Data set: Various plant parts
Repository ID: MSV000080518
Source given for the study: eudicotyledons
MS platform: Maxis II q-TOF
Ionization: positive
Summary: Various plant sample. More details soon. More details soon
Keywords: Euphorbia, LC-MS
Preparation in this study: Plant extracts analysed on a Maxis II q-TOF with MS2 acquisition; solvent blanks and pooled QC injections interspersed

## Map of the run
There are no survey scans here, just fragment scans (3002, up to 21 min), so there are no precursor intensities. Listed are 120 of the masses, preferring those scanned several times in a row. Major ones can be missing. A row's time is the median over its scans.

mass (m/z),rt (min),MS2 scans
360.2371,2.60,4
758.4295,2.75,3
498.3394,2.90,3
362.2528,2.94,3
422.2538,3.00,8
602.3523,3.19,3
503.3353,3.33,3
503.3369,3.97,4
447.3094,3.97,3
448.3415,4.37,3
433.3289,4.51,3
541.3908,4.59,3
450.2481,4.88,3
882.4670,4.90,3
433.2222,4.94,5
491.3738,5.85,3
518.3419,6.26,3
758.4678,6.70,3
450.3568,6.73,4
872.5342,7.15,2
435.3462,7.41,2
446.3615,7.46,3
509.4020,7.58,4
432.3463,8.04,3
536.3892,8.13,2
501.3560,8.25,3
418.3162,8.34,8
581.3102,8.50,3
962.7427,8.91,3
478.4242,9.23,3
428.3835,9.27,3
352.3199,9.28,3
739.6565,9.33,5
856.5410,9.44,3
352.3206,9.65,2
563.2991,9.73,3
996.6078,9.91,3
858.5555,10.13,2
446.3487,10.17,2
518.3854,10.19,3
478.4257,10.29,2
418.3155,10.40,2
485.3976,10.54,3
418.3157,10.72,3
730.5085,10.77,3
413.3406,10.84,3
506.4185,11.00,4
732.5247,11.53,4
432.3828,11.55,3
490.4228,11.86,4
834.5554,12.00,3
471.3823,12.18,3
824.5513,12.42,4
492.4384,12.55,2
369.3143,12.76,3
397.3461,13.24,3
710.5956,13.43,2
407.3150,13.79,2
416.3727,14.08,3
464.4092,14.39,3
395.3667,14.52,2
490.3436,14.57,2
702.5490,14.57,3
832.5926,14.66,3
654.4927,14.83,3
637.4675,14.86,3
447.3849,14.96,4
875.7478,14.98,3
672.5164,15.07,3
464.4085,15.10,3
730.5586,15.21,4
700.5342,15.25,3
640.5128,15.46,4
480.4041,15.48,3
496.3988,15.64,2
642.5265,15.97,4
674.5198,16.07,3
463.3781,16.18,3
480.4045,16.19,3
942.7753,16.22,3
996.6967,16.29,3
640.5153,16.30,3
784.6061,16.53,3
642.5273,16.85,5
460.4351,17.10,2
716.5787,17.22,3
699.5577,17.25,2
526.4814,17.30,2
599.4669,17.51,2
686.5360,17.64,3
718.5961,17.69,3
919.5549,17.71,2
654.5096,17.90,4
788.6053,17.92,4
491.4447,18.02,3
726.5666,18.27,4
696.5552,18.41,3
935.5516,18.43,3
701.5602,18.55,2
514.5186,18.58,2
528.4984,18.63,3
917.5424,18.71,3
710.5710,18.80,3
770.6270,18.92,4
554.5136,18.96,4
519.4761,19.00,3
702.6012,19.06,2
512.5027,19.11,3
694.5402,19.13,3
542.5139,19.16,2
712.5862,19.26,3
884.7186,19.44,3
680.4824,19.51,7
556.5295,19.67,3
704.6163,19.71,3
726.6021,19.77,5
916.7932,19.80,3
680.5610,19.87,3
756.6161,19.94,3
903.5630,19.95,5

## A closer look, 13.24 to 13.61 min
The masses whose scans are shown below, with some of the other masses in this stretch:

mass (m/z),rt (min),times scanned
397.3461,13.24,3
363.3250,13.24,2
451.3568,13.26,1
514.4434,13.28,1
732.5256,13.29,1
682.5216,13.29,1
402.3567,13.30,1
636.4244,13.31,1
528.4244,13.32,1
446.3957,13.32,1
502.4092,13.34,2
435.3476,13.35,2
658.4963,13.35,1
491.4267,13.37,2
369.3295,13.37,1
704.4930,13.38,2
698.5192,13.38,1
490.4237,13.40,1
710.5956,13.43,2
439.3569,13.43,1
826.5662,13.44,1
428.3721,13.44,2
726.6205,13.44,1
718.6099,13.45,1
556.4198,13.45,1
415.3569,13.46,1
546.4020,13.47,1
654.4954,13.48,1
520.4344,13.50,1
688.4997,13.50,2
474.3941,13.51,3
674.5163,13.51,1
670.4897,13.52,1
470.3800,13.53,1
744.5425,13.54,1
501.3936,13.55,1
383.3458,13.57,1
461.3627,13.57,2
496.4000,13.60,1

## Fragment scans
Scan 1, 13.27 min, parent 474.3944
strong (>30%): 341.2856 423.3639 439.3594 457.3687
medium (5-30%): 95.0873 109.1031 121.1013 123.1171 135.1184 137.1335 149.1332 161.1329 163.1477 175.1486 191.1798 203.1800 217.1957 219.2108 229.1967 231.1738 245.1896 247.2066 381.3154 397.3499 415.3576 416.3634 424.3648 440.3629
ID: Composition C30H52NO3+; not identified further.
Assigned peaks: m/z 137.1335 C10H17+; m/z 191.1798 C14H23+; m/z 203.1800 C15H23+; m/z 217.1957 C16H25+; m/z 219.2108 C16H27+; m/z 229.1967 C17H25+; m/z 231.1738 C16H23O+; m/z 245.1896 C17H25O+; m/z 247.2066 C17H27O+; m/z 341.2856 C24H37O+; m/z 381.3154 C27H41O+; m/z 397.3499 C28H45O+; m/z 415.3576 C28H47O2+; m/z 439.3594 C30H47O2+; m/z 457.3687 C30H49O3+

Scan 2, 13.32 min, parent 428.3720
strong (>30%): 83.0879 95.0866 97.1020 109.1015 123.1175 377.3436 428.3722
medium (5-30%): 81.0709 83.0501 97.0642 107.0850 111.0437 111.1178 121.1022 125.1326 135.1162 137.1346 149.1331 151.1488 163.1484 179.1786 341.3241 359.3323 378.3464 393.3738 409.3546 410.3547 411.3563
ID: Likely formula C25H46O4 ([M+NH4]+, ion C25H50NO4+).
Assigned peaks: m/z 81.0709 C6H9+; m/z 83.0501 C5H7O+; m/z 95.0866 C7H11+; m/z 97.0642 C6H9O+; m/z 97.1020 C7H13+; m/z 107.0850 C8H11+; m/z 109.1015 C8H13+; m/z 111.0437 C6H7O2+; m/z 111.1178 C8H15+; m/z 125.1326 C9H17+; m/z 151.1488 C11H19+; m/z 179.1786 C13H23+; m/z 428.3722 C25H50NO4+ (precursor)

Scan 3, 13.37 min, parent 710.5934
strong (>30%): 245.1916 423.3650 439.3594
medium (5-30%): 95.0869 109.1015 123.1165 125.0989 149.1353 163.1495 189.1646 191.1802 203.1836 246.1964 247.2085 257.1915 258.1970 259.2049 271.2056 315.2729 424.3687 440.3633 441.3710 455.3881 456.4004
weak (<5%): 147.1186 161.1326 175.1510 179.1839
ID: By mass alone: 109.1015 C8H13+, 95.0869 C7H11+.

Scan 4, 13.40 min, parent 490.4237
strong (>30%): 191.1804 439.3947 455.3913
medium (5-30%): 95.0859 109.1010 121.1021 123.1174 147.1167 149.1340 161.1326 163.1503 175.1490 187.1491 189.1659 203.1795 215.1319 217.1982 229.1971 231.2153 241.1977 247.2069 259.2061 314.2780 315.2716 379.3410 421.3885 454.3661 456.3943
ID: Tentative composition C31H56NO3+.
Assigned peaks: m/z 95.0859 C7H11+; m/z 109.1010 C8H13+; m/z 187.1491 C14H19+; m/z 191.1804 C14H23+; m/z 203.1795 C15H23+; m/z 229.1971 C17H25+; m/z 247.2069 C17H27O+; m/z 259.2061 C18H27O+; m/z 455.3913 C31H51O2+

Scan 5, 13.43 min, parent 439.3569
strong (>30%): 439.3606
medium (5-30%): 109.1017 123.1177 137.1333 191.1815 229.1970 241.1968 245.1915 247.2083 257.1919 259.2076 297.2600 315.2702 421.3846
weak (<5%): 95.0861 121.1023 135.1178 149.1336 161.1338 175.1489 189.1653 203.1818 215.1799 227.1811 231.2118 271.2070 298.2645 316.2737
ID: Likely formula C30H46O2 ([M+H]+, ion C30H47O2+). A better scan would help confirm this.
Assigned peaks: m/z 95.0861 C7H11+; m/z 109.1017 C8H13+; m/z 137.1333 C10H17+; m/z 189.1653 C14H21+; m/z 215.1799 C16H23+; m/z 227.1811 C17H23+; m/z 229.1970 C17H25+; m/z 231.2118 C17H27+; m/z 241.1968 C18H25+; m/z 245.1915 C17H25O+; m/z 257.1919 C18H25O+; m/z 259.2076 C18H27O+; m/z 271.2070 C19H27O+; m/z 297.2600 C22H33+; m/z 315.2702 C22H35O+; m/z 439.3606 C30H47O2+ (precursor)

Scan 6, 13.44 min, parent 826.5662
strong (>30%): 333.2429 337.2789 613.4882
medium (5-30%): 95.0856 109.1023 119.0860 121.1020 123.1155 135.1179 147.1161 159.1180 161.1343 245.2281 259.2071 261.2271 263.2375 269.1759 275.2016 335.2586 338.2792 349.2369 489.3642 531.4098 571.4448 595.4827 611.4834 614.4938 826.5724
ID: By mass alone: 109.1023 C8H13+.

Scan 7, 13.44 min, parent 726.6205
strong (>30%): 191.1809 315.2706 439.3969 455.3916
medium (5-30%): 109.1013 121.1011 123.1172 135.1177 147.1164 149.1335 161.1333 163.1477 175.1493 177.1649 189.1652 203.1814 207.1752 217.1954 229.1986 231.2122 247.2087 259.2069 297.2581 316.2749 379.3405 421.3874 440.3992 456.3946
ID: Tentative formulas, best first: C50H80NO2+ 0.21.

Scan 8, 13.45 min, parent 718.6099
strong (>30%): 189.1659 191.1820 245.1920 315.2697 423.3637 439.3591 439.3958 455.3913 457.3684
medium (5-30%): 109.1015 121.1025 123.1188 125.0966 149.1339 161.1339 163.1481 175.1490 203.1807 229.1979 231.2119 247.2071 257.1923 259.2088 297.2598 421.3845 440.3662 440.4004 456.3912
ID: By mass alone: 109.1015 C8H13+.

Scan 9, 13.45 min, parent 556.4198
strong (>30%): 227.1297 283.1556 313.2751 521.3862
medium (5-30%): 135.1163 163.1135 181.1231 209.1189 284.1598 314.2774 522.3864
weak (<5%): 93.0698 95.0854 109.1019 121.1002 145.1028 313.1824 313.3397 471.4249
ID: Tentative composition C31H58NO7+.
Assigned peaks: m/z 181.1231 C11H17O2+; m/z 313.2751 C19H37O3+; m/z 521.3862 C31H53O6+

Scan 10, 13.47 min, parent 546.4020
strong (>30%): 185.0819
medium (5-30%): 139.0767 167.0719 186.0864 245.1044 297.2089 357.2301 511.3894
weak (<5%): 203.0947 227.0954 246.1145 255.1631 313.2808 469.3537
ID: Tentative composition C29H56NO8+.
Assigned peaks: m/z 139.0767 C8H11O2+; m/z 185.0819 C9H13O4+; m/z 357.2301 C19H33O6+

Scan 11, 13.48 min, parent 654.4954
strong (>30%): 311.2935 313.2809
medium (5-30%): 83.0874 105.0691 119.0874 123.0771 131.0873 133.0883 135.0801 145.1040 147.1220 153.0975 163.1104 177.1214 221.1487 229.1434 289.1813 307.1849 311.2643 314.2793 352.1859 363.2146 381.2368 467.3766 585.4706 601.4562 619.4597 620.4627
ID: Tentative composition C37H68NO8+. A better scan would help confirm this.
Assigned peaks: m/z 105.0691 C8H9+; m/z 135.0801 C9H11O+; m/z 163.1104 C11H15O+; m/z 229.1434 C12H21O4+; m/z 289.1813 C18H25O3+; m/z 311.2935 C20H39O2+; m/z 467.3766 C28H51O5+; m/z 585.4706 C34H65O7+; m/z 619.4597 C37H63O7+

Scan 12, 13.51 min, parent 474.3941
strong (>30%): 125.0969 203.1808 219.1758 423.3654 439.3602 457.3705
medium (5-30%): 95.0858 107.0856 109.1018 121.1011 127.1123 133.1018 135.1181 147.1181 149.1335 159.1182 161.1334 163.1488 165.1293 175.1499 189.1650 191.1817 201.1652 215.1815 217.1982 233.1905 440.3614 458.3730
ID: Likely formula C30H48O3 ([M+NH4]+, ion C30H52NO3+).
Assigned peaks: m/z 95.0858 C7H11+; m/z 107.0856 C8H11+; m/z 109.1018 C8H13+; m/z 125.0969 C8H13O+; m/z 127.1123 C8H15O+; m/z 189.1650 C14H21+; m/z 201.1652 C15H21+; m/z 203.1808 C15H23+; m/z 215.1815 C16H23+; m/z 219.1758 C15H23O+; m/z 233.1905 C16H25O+; m/z 439.3602 C30H47O2+; m/z 457.3705 C30H49O3+

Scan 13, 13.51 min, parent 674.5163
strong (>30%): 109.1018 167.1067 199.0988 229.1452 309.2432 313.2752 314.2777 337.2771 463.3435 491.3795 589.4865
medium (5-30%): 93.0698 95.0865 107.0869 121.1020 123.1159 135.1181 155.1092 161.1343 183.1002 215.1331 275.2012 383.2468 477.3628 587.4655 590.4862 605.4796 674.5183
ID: Tentative formulas, best first: C37H73NO7P+ 0.15. By mass alone: 109.1018 C8H13+, 107.0869 C8H11+, 95.0865 C7H11+.

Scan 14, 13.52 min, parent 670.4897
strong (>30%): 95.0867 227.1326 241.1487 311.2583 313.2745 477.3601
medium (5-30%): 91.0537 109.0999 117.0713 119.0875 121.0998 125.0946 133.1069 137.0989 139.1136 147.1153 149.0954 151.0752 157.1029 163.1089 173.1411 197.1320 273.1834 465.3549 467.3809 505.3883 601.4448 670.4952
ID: Tentative composition C37H68NO9+. A better scan would help confirm this.
Assigned peaks: m/z 91.0537 C7H7+; m/z 95.0867 C7H11+; m/z 109.0999 C8H13+; m/z 117.0713 C9H9+; m/z 125.0946 C8H13O+; m/z 149.0954 C10H13O+; m/z 151.0752 C9H11O2+; m/z 197.1320 C15H17+; m/z 273.1834 C18H25O2+; m/z 311.2583 C19H35O3+; m/z 313.2745 C19H37O3+; m/z 465.3549 C28H49O5+; m/z 477.3601 C29H49O5+; m/z 505.3883 C31H53O5+; m/z 670.4952 C37H68NO9+ (precursor)

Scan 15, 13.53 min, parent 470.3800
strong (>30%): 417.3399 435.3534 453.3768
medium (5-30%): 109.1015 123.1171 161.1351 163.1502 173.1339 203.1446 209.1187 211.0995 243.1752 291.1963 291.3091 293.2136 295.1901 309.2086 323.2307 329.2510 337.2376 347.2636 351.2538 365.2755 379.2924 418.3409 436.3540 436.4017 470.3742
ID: By mass alone: 109.1015 C8H13+.

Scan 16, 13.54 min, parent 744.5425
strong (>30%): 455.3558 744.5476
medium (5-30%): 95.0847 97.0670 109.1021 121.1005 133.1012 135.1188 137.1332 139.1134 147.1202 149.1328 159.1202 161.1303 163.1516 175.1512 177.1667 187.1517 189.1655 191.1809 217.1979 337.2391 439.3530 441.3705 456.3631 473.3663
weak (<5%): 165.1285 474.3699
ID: By mass alone: 137.1332 C10H17+, 109.1021 C8H13+.

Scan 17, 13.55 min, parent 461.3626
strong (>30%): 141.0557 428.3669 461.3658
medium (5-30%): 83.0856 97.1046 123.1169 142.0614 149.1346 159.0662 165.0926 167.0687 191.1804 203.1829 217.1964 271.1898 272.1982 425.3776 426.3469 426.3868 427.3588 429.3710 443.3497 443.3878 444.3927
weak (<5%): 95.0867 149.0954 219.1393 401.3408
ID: Tentative composition C29H49O4+. A better scan would help confirm this.
Assigned peaks: m/z 83.0856 C6H11+; m/z 95.0867 C7H11+; m/z 141.0557 C7H9O3+; m/z 149.0954 C10H13O+; m/z 159.0662 C7H11O4+; m/z 165.0926 C10H13O2+; m/z 167.0687 C9H11O3+; m/z 191.1804 C14H23+; m/z 217.1964 C16H25+; m/z 219.1393 C14H19O2+; m/z 271.1898 C15H27O4+; m/z 401.3408 C27H45O2+; m/z 443.3497 C29H47O3+; m/z 461.3658 C29H49O4+ (precursor)
Chance of each structure for C29H48O4 [M+H]+: Lexacalcitol, C=C1C(=CC=C2CCCC3(C)C2CCC3C(C)OCCCC(O)(CC)CC)CC(O)CC1O (17%); other (83%)

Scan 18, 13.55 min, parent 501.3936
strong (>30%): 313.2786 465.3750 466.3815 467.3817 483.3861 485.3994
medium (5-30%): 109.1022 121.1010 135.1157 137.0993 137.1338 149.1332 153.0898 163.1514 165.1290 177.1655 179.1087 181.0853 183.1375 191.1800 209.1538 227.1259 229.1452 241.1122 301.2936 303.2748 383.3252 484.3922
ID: Tentative composition C32H53O4+.
Assigned peaks: m/z 109.1022 C8H13+; m/z 137.1338 C10H17+; m/z 153.0898 C9H13O2+; m/z 165.1290 C11H17O+; m/z 177.1655 C13H21+; m/z 181.0853 C10H13O3+; m/z 183.1375 C11H19O2+; m/z 191.1800 C14H23+; m/z 209.1538 C13H21O2+; m/z 227.1259 C12H19O4+; m/z 229.1452 C12H21O4+; m/z 465.3750 C32H49O2+; m/z 483.3861 C32H51O3+

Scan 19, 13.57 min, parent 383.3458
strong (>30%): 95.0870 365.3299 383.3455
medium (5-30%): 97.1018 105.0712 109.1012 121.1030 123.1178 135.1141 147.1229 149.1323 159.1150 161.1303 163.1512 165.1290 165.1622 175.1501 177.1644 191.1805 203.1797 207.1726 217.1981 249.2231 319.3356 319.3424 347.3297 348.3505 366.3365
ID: By mass alone: 165.1290 C11H17O+, 97.1018 C7H13+, 95.0870 C7H11+.

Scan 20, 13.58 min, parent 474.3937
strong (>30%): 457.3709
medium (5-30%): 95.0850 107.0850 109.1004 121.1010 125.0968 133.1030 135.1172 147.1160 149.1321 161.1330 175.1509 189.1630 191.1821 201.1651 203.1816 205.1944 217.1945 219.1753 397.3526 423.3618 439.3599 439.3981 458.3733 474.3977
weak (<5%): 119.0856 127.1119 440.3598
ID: Composition C30H52NO3+; not identified further.
Assigned peaks: m/z 95.0850 C7H11+; m/z 107.0850 C8H11+; m/z 109.1004 C8H13+; m/z 119.0856 C9H11+; m/z 125.0968 C8H13O+; m/z 127.1119 C8H15O+; m/z 189.1630 C14H21+; m/z 201.1651 C15H21+; m/z 205.1944 C15H25+; m/z 217.1945 C16H25+; m/z 219.1753 C15H23O+; m/z 439.3599 C30H47O2+; m/z 457.3709 C30H49O3+; m/z 474.3977 C30H52NO3+ (precursor)

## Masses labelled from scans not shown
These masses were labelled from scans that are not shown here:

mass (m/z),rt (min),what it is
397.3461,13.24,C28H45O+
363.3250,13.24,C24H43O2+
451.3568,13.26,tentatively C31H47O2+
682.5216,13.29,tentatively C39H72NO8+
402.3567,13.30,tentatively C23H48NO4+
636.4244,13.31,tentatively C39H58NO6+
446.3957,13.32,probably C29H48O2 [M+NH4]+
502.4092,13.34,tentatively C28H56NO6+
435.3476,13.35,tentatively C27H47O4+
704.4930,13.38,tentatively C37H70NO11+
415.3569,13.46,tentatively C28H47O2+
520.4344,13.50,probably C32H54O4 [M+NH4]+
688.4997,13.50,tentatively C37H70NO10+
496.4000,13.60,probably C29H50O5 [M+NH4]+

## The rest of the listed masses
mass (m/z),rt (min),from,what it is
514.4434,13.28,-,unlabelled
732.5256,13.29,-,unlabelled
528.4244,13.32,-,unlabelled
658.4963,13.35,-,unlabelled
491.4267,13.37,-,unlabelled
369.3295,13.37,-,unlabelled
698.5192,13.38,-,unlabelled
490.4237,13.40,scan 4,tentatively C31H56NO3+
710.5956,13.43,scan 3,unlabelled
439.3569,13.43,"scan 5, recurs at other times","probably C30H46O2 [M+H]+ (perhaps background, or a peak's tail)"
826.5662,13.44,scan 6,unlabelled
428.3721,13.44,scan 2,probably C25H46O4 [M+NH4]+
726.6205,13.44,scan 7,unlabelled
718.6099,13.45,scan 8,unlabelled
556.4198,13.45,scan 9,tentatively C31H58NO7+
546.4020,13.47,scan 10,tentatively C29H56NO8+
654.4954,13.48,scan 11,tentatively C37H68NO8+
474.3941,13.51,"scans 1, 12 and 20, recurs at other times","probably C30H48O3 [M+NH4]+ (perhaps background, or a peak's tail)"
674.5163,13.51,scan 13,unlabelled
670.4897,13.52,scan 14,tentatively C37H68NO9+
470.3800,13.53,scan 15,unlabelled
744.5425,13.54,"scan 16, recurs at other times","unlabelled (perhaps background, or a peak's tail)"
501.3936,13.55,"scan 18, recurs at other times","tentatively C32H53O4+ (perhaps background, or a peak's tail)"
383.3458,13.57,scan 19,unlabelled
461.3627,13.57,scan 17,tentatively C29H49O4+